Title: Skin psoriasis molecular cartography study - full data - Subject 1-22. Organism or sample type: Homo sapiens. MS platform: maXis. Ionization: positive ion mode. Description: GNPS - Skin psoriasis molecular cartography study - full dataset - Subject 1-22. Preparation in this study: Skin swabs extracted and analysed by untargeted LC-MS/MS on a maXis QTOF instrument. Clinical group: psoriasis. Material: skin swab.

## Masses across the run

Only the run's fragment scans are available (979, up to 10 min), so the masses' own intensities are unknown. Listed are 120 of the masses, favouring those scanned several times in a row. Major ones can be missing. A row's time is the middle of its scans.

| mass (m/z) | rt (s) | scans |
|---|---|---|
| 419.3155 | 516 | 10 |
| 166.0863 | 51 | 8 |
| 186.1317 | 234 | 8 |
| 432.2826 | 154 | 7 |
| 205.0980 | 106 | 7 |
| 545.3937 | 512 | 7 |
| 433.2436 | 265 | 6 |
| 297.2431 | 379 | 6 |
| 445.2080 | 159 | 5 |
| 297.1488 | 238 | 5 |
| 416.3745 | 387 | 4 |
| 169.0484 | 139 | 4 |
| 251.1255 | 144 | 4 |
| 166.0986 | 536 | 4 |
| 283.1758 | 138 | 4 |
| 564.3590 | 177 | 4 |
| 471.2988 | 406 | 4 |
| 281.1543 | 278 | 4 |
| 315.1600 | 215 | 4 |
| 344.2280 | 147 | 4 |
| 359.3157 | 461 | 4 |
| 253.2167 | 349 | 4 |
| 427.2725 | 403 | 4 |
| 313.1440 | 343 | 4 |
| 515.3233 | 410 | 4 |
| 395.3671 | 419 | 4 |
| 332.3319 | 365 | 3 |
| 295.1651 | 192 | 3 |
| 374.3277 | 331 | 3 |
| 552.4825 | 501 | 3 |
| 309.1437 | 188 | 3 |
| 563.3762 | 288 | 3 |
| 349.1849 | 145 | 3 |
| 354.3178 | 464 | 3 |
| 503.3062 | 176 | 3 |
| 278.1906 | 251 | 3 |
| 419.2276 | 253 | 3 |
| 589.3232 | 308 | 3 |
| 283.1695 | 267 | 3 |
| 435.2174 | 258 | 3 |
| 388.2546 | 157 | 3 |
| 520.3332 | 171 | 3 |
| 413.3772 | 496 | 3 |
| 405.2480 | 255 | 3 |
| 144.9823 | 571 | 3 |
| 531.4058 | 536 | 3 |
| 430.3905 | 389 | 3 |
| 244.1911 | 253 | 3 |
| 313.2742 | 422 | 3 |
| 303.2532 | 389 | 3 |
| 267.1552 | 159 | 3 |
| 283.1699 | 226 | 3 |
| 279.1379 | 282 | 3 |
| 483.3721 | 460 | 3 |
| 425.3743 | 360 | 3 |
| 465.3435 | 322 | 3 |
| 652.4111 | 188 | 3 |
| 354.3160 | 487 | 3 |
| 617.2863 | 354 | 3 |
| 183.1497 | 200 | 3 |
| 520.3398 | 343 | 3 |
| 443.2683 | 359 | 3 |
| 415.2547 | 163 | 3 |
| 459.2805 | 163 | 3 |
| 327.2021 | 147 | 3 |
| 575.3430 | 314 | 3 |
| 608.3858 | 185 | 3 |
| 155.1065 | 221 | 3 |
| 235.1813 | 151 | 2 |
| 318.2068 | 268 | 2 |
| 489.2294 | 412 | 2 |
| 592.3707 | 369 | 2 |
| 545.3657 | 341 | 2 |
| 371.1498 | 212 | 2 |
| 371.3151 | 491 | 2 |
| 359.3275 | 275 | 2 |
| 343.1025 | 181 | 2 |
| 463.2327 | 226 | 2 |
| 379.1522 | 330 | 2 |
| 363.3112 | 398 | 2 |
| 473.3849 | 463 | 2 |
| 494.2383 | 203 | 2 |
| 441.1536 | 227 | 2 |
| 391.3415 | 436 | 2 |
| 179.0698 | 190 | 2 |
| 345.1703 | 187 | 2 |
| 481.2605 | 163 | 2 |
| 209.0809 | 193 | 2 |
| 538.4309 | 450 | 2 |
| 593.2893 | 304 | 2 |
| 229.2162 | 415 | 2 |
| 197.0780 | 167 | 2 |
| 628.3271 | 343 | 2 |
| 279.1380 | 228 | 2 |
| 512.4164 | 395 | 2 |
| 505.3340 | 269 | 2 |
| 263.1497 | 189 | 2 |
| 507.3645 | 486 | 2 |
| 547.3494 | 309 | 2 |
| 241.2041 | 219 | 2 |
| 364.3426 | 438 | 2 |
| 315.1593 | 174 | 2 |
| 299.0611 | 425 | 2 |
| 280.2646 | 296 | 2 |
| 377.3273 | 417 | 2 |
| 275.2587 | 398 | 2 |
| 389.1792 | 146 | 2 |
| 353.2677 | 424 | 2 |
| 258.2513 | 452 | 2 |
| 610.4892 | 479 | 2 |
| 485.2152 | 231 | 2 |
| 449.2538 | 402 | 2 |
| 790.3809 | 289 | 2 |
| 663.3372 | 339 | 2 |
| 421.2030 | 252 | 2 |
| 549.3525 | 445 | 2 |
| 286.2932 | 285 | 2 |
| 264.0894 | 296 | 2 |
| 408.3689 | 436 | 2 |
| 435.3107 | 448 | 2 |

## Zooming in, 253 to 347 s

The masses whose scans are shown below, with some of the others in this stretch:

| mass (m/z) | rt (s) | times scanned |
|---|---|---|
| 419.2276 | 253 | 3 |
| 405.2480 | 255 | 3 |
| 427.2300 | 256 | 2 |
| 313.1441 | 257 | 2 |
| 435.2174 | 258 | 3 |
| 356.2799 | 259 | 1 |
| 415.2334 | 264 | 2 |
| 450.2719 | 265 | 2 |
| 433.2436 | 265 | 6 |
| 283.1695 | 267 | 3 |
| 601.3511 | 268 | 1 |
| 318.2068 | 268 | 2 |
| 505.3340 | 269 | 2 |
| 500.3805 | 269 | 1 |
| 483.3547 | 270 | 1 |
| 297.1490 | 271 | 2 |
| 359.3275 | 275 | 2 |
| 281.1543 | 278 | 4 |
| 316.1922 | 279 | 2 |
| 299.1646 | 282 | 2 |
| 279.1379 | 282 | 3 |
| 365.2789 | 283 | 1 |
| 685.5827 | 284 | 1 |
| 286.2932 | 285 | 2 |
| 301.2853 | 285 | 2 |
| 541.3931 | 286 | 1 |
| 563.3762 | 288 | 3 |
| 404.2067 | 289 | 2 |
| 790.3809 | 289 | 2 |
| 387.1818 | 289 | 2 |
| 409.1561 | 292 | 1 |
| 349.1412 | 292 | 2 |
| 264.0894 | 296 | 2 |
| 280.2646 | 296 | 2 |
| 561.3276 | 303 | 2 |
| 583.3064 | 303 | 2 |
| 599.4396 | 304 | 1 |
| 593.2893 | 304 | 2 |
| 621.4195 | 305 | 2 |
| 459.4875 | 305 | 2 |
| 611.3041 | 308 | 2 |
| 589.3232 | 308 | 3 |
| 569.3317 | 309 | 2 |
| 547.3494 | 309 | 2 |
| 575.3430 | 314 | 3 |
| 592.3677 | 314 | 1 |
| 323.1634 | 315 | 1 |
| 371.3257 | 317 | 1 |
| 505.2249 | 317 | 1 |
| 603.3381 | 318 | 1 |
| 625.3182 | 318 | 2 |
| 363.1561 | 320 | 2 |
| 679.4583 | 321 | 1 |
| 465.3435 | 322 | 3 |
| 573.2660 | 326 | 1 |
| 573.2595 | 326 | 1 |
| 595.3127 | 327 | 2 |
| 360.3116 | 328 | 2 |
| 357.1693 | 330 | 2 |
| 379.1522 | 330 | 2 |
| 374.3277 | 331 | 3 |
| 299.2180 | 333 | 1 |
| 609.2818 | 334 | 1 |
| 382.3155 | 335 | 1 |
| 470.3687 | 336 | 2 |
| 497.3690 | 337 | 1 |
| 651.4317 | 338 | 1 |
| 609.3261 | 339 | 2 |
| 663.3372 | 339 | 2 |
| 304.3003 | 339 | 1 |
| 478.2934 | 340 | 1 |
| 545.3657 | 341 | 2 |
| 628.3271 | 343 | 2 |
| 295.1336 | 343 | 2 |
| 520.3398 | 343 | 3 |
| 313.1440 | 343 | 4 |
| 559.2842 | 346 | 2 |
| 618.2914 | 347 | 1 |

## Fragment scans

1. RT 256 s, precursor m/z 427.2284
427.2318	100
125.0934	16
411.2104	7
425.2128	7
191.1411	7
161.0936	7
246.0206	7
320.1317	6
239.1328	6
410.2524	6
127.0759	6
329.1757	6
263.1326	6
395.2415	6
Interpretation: Small ions: 127.0759 C7H11O2+.

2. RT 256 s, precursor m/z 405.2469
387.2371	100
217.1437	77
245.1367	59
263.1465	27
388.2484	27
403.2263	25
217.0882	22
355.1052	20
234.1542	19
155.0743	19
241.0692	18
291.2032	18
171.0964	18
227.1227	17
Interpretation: Tentative composition C21H35F2O5+. A better scan would help confirm this.

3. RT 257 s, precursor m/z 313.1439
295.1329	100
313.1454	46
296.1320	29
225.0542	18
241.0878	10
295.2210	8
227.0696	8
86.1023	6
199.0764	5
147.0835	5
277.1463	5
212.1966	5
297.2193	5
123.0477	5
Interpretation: Composition C19H21O4+; not identified further.
Assigned peaks:
199.0764: C13H11O2+
225.0542: C14H9O3+
227.0696: C14H11O3+
295.1329: C19H19O3+
313.1454: precursor

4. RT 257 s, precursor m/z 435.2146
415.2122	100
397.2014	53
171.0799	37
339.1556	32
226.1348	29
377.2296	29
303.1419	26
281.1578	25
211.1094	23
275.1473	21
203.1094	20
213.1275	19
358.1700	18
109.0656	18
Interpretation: Likely Triamcinolone acetonide, CC1(C)OC2CC3C4CCC5=CC(=O)C=CC5(C)C4(F)C(O)CC3(C)C2(C(=O)CO)O1 or a close isomer (C24H31FO6, [M+H]+).
Assigned peaks:
171.0799: C12H11O+
275.1473: C13H23O6+
415.2122: C24H31O6+
Chance of each structure for C24H31FO6 [M+H]+:
Triamcinolone acetonide, CC1(C)OC2CC3C4CCC5=CC(=O)C=CC5(C)C4(F)C(O)CC3(C)C2(C(=O)CO)O1 (0.26)
none of these (0.74)

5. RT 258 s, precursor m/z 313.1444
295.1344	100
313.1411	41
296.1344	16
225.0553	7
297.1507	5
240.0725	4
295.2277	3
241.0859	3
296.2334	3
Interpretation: Tentative composition C19H21O4+.
Assigned peaks:
225.0553: C14H9O3+
295.1344: C19H19O3+
313.1411: precursor

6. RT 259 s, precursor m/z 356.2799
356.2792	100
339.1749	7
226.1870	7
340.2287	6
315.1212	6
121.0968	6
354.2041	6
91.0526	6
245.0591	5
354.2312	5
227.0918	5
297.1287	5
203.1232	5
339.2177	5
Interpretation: Tentative composition C20H38NO4+. A better scan would help confirm this.

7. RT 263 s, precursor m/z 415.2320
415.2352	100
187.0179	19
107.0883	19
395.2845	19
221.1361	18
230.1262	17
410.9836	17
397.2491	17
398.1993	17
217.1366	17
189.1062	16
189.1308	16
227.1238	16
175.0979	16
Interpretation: Tentative composition C21H35O8+. A better scan would help confirm this. Much of the strong signal is not assigned to this ion.

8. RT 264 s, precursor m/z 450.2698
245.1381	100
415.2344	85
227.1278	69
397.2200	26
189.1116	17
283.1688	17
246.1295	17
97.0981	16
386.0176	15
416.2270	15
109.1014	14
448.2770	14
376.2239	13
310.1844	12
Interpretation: Tentative composition C21H40NO9+.
Assigned peaks:
109.1014: C8H13+
189.1116: C9H17O4+
227.1278: C12H19O4+
245.1381: C12H21O5+
310.1844: C13H28NO7+
397.2200: C21H33O7+
415.2344: C21H35O8+
416.2270: C20H34NO8+

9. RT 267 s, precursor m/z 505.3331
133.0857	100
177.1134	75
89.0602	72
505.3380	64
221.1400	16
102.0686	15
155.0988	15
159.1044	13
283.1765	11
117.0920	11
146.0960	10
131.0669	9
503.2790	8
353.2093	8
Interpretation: Tentative composition C24H50NaO9+. This ion alone may not settle the call.
Assigned peaks:
89.0602: C4H9O2+
117.0920: C6H13O2+
133.0857: C6H13O3+
283.1765: C12H27O7+
505.3380: precursor

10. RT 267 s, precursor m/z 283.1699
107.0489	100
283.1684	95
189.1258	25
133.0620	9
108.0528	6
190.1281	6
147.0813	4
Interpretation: Composition C19H23O2+; not identified further.
Assigned peaks:
107.0489: C7H7O+
147.0813: C10H11O+
189.1258: C13H17O+
283.1684: precursor
Chance of each structure for C19H24O3 [M+H-H2O]+:
Centrolobol, Oc1ccc(CCCCC(O)CCc2ccc(O)cc2)cc1 (0.10)
none of these (0.90)

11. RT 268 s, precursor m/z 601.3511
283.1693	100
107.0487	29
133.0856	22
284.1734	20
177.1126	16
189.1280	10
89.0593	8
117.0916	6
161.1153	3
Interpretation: Tentative composition C38H49O6+.
Assigned peaks:
107.0487: C7H7O+
117.0916: C6H13O2+
189.1280: C13H17O+
283.1693: C19H23O2+

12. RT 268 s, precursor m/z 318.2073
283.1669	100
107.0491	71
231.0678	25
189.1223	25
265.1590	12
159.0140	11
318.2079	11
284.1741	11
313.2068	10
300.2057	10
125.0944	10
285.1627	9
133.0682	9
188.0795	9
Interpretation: Composition C19H28NO3+; not identified further.
Assigned peaks:
107.0491: C7H7O+
265.1590: C19H21O+
283.1669: C19H23O2+
318.2079: precursor

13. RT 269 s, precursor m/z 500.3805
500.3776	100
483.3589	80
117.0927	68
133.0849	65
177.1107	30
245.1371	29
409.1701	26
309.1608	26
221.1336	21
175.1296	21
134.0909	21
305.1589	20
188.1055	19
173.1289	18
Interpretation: Composition C24H54NO9+; not identified further. A better scan would help confirm this.

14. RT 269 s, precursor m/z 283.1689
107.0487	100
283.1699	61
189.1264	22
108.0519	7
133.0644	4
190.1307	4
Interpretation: Composition C19H23O2+; not identified further.
Assigned peaks:
107.0487: C7H7O+
133.0644: C9H9O+
189.1264: C13H17O+
283.1699: precursor
Chance of each structure for C19H24O3 [M+H-H2O]+:
Centrolobol, Oc1ccc(CCCCC(O)CCc2ccc(O)cc2)cc1 (0.10)
none of these (0.90)

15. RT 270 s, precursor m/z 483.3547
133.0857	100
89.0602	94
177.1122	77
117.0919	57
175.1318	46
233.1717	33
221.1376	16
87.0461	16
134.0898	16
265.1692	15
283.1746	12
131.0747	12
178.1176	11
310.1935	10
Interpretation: Tentative composition C24H51O9+. A better scan would help confirm this.
Assigned peaks:
89.0602: C4H9O2+
117.0919: C6H13O2+
133.0857: C6H13O3+
175.1318: C9H19O3+
177.1122: C8H17O4+
221.1376: C10H21O5+
283.1746: C12H27O7+
Chance of each structure for C24H50O9 [M+H]+:
CCCCCCCCOCCOCCOCCOCCOCCOCCOCCOCCO (0.11)
none of these (0.89)

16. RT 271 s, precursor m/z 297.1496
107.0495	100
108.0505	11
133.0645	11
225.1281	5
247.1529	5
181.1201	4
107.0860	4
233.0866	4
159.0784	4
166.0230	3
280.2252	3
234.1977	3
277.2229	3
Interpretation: Ion C19H21O3+, likely [M+H]+ of C19H20O3; structure open. A better scan would help confirm this.
Assigned peaks:
107.0495: C7H7O+
107.0860: C8H11+
133.0645: C9H9O+
225.1281: C16H17O+
Chance of each structure for C19H20O3 [M+H]+:
Platyphyllenone, O=C(C=CCCc1ccc(O)cc1)CCc1ccc(O)cc1 (0.15)
none of these (0.85)

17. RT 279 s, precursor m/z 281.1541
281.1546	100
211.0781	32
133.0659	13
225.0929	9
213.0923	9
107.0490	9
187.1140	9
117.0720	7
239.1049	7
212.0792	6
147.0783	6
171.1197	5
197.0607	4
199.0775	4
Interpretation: Composition C19H21O2+; not identified further. A better scan would help confirm this.

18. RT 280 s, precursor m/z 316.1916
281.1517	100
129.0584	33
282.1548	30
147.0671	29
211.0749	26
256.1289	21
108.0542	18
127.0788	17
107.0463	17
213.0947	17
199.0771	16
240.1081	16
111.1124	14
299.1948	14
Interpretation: Tentative formulas, best first: C19H26NO3+ 0.19.

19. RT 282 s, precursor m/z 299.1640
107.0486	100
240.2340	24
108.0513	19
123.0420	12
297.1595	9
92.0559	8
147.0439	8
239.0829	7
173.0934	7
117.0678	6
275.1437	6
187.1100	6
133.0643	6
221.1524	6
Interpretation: Ion C19H23O3+, likely [M+H]+ of C19H22O3; structure open.
Assigned peaks:
107.0486: C7H7O+
133.0643: C9H9O+
147.0439: C9H7O2+
Chance of each structure for C19H22O3 [M+H]+:
1,7-bis(4-hydroxyphenyl)heptan-3-one, O=C(CCCCc1ccc(O)cc1)CCc1ccc(O)cc1 (0.16)
none of these (0.84)

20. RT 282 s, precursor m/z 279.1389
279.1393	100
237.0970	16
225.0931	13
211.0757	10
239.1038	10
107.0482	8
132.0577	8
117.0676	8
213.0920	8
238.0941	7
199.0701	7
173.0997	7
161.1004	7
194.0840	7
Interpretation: Tentative composition C19H19O2+. A better scan would help confirm this.

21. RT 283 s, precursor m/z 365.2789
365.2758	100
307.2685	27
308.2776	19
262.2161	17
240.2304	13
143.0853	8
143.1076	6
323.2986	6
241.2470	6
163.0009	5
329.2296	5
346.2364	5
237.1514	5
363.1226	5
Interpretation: Tentative composition C19H38N2NaO3+. A better scan would help confirm this.
Assigned peaks:
143.0853: C11H11+
143.1076: C8H15O2+
240.2304: C15H30NO+
262.2161: C17H28NO+
365.2758: precursor

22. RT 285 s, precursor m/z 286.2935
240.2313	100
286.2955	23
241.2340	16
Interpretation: Tentative composition C17H37N2O+. What was isolated is the M+1 isotope of that ion.

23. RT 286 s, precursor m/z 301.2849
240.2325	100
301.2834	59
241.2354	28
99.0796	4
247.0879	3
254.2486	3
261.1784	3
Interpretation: Ion C17H37N2O2+, likely [M+H]+ of C17H36N2O2; structure open. A better scan would help confirm this.
Assigned peaks:
99.0796: C6H11O+
240.2325: C15H30NO+
301.2834: precursor
Chance of each structure for C17H36N2O2 [M+H]+:
lauramidopropyl dimethylamine oxide, CCCCCCCCCCCC(=O)NCCC[N+](C)(C)[O-] (0.45)
none of these (0.55)

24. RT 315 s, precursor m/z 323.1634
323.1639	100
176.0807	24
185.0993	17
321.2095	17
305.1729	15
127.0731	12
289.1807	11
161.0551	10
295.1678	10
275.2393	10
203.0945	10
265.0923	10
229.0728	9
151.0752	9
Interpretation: Tentative composition C21H23O3+. A better scan would help confirm this. Much of the strong signal is not assigned to this ion.

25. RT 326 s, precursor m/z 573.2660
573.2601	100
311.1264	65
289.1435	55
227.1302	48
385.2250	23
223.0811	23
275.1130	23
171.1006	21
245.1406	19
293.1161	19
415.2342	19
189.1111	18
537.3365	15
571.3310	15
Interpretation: Not annotated.

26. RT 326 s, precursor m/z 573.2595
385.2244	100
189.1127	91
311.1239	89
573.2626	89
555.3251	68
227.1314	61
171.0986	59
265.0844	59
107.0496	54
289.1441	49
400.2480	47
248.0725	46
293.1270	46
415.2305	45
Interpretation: Small ions: 107.0496 C7H7O+.

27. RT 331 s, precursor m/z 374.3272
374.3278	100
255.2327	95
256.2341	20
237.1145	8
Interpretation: Tentatively bis(2-hydroxyethyl)-methyl-(2-tetradecanoyloxyethyl)azanium, CCCCCCCCCCCCCC(=O)OCC[N+](C)(CCO)CCO or a related isomer (C21H44NO4, [M]+).
Assigned peaks:
255.2327: C16H31O2+
374.3278: precursor

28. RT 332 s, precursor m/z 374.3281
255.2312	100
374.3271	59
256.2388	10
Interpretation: Likely bis(2-hydroxyethyl)-methyl-(2-tetradecanoyloxyethyl)azanium, CCCCCCCCCCCCCC(=O)OCC[N+](C)(CCO)CCO or a close isomer (C21H44NO4, [M]+).
Assigned peaks:
255.2312: C16H31O2+
374.3271: precursor

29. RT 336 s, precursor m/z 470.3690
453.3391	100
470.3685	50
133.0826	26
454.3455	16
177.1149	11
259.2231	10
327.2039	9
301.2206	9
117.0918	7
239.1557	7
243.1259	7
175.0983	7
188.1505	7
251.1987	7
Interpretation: Ion C23H52NO8+, likely [M+NH4]+ of C23H48O8; structure open. A better scan would help confirm this.
Assigned peaks:
117.0918: C6H13O2+
177.1149: C11H15NO+•
251.1987: C16H27O2+
453.3391: C23H49O8+
470.3685: precursor
Chance of each structure for C23H48O8 [M+NH4]+:
CCCCCCCCCOCCOCCOCCOCCOCCOCCOCCO (0.43)
none of these (0.57)

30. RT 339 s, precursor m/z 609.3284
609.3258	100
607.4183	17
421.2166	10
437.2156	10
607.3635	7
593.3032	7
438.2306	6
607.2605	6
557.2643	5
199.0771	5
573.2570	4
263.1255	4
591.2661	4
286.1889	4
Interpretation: Tentative composition C30H50NaO11+. This ion alone may not settle the call.

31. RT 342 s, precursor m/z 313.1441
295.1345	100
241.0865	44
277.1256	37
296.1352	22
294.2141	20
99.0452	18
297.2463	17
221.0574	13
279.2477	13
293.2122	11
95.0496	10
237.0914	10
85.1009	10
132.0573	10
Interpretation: Tentative composition C19H21O4+.
Assigned peaks:
85.1009: C6H13+
95.0496: C6H7O+
99.0452: C5H7O2+
237.0914: C16H13O2+
241.0865: C15H13O3+
295.1345: C19H19O3+

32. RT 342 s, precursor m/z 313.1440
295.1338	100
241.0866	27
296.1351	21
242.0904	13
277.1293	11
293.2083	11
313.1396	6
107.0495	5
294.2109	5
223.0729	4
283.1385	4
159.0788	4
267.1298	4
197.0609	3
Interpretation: Composition C19H21O4+; not identified further.
Assigned peaks:
107.0495: C7H7O+
241.0866: C15H13O3+
295.1338: C19H19O3+
313.1396: precursor

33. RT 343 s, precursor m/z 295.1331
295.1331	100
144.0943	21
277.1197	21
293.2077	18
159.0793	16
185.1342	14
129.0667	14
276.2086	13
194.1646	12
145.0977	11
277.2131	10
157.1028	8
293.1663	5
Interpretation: Composition C19H19O3+; not identified further. This ion alone may not settle the call.

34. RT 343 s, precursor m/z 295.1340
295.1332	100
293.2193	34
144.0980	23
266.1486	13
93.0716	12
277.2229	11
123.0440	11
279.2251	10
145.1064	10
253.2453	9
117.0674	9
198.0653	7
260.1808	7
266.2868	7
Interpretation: Tentative composition C19H19O3+. This ion alone may not settle the call.

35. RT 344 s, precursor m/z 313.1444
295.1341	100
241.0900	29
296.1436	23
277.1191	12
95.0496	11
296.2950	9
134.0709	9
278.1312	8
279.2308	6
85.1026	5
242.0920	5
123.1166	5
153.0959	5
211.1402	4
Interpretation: Tentative composition C19H21O4+.
Assigned peaks:
95.0496: C6H7O+
123.1166: C9H15+
295.1341: C19H19O3+

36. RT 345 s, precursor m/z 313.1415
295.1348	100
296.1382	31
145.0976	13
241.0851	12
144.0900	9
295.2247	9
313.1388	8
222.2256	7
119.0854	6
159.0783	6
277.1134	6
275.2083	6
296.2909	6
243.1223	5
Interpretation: Tentative composition C19H21O4+. A better scan would help confirm this.
Assigned peaks:
119.0854: C9H11+
241.0851: C15H13O3+
295.1348: C19H19O3+

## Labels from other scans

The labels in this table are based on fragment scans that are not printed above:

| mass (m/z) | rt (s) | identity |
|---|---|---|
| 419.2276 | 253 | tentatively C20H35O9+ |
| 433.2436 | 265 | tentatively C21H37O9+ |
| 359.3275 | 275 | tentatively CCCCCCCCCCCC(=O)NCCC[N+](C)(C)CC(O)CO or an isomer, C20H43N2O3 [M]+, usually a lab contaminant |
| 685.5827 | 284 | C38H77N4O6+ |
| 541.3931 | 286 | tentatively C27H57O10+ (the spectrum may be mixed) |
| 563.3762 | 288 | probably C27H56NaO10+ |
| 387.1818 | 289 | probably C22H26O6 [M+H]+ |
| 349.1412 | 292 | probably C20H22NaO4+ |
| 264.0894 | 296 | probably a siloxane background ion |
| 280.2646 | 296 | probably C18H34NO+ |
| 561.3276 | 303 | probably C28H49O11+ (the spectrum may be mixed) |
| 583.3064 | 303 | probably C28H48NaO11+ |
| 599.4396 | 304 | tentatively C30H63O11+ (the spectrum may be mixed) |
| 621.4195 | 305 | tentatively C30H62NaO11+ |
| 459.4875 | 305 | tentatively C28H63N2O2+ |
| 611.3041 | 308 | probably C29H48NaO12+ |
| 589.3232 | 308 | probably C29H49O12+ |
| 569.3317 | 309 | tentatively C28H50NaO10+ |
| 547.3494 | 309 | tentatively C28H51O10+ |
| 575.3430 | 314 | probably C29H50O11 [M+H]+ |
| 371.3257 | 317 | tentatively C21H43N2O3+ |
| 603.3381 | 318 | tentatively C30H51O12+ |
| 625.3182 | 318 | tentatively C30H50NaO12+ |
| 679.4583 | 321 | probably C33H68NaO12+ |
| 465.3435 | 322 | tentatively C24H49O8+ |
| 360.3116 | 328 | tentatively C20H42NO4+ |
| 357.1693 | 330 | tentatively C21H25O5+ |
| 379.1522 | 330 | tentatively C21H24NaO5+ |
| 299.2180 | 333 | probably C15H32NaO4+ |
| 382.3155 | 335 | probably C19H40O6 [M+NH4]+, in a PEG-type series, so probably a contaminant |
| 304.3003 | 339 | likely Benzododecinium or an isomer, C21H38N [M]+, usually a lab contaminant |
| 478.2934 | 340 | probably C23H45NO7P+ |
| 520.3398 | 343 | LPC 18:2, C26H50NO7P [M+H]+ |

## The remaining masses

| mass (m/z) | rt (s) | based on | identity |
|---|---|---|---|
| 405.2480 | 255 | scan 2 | tentatively C21H35F2O5+ |
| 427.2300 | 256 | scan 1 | unknown |
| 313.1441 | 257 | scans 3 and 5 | C19H21O4+ |
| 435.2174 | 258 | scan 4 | likely Triamcinolone acetonide or an isomer, C24H31FO6 [M+H]+ |
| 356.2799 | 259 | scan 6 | tentatively C20H38NO4+ |
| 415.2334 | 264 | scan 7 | tentatively C21H35O8+ (the spectrum may be mixed) |
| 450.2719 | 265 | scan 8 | tentatively C21H40NO9+ |
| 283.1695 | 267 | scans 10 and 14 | C19H23O2+ |
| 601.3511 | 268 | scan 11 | tentatively C38H49O6+ |
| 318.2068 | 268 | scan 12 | C19H28NO3+ |
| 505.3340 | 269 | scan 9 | tentatively C24H50NaO9+ |
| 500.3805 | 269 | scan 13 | probably C24H54NO9+ |
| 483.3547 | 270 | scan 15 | tentatively C24H51O9+ |
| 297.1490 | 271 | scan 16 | probably C19H20O3 [M+H]+ |
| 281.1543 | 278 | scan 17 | probably C19H21O2+ |
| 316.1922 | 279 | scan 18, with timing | probably [M+NH4]+ of the molecule that gives 299.1646 (C19H22O3) |
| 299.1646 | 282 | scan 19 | probably C19H22O3 [M+H]+ |
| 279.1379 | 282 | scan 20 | tentatively C19H19O2+ |
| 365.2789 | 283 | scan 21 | tentatively C19H38N2NaO3+ |
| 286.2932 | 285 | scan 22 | perhaps an isotope peak of C17H37N2O+ |
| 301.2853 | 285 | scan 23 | probably C17H36N2O2 [M+H]+ |
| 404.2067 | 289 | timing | probably [M+NH4]+ of the molecule that gives 387.1818 (C22H26O6) |
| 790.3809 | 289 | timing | probably [2M+NH4]+ of the molecule that gives 387.1818 (C22H26O6) |
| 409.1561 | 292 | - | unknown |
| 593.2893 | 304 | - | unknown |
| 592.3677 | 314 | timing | probably [M+NH4]+ of the molecule that gives 575.3430 (C29H50O11) |
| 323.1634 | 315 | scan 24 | tentatively C21H23O3+ (the spectrum may be mixed) |
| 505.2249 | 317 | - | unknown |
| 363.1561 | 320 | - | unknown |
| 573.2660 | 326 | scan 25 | unknown |
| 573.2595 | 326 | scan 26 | unknown |
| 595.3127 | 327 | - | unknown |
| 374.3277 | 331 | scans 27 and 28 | likely bis(2-hydroxyethyl)-methyl-(2-tetradecanoyloxyethyl)azanium or an isomer, C21H44NO4 [M]+, usually a lab contaminant |
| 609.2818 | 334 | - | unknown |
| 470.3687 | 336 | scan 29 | probably C23H48O8 [M+NH4]+, in a PEG-type series, so probably a contaminant |
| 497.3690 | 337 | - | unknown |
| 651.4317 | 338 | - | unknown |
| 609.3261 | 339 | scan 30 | tentatively C30H50NaO11+ |
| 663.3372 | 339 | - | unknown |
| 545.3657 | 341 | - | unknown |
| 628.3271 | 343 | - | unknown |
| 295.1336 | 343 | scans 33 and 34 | probably C19H19O3+ |
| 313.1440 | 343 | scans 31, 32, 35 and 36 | tentatively C19H21O4+ |
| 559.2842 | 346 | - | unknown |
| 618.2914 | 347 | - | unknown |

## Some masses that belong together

- At 282 s, 2 masses probably come from one molecule, C19H22O3: 299.1646 [M+H]+ and 316.1922 [M+NH4]+.
- At 289 s, 3 masses probably come from one molecule, C22H26O6: 387.1818 [M+H]+, 404.2067 [M+NH4]+ and 790.3809 [2M+NH4]+.
- At 314 s, 2 masses probably come from one molecule, C29H50O11: 575.3430 [M+H]+ and 592.3677 [M+NH4]+.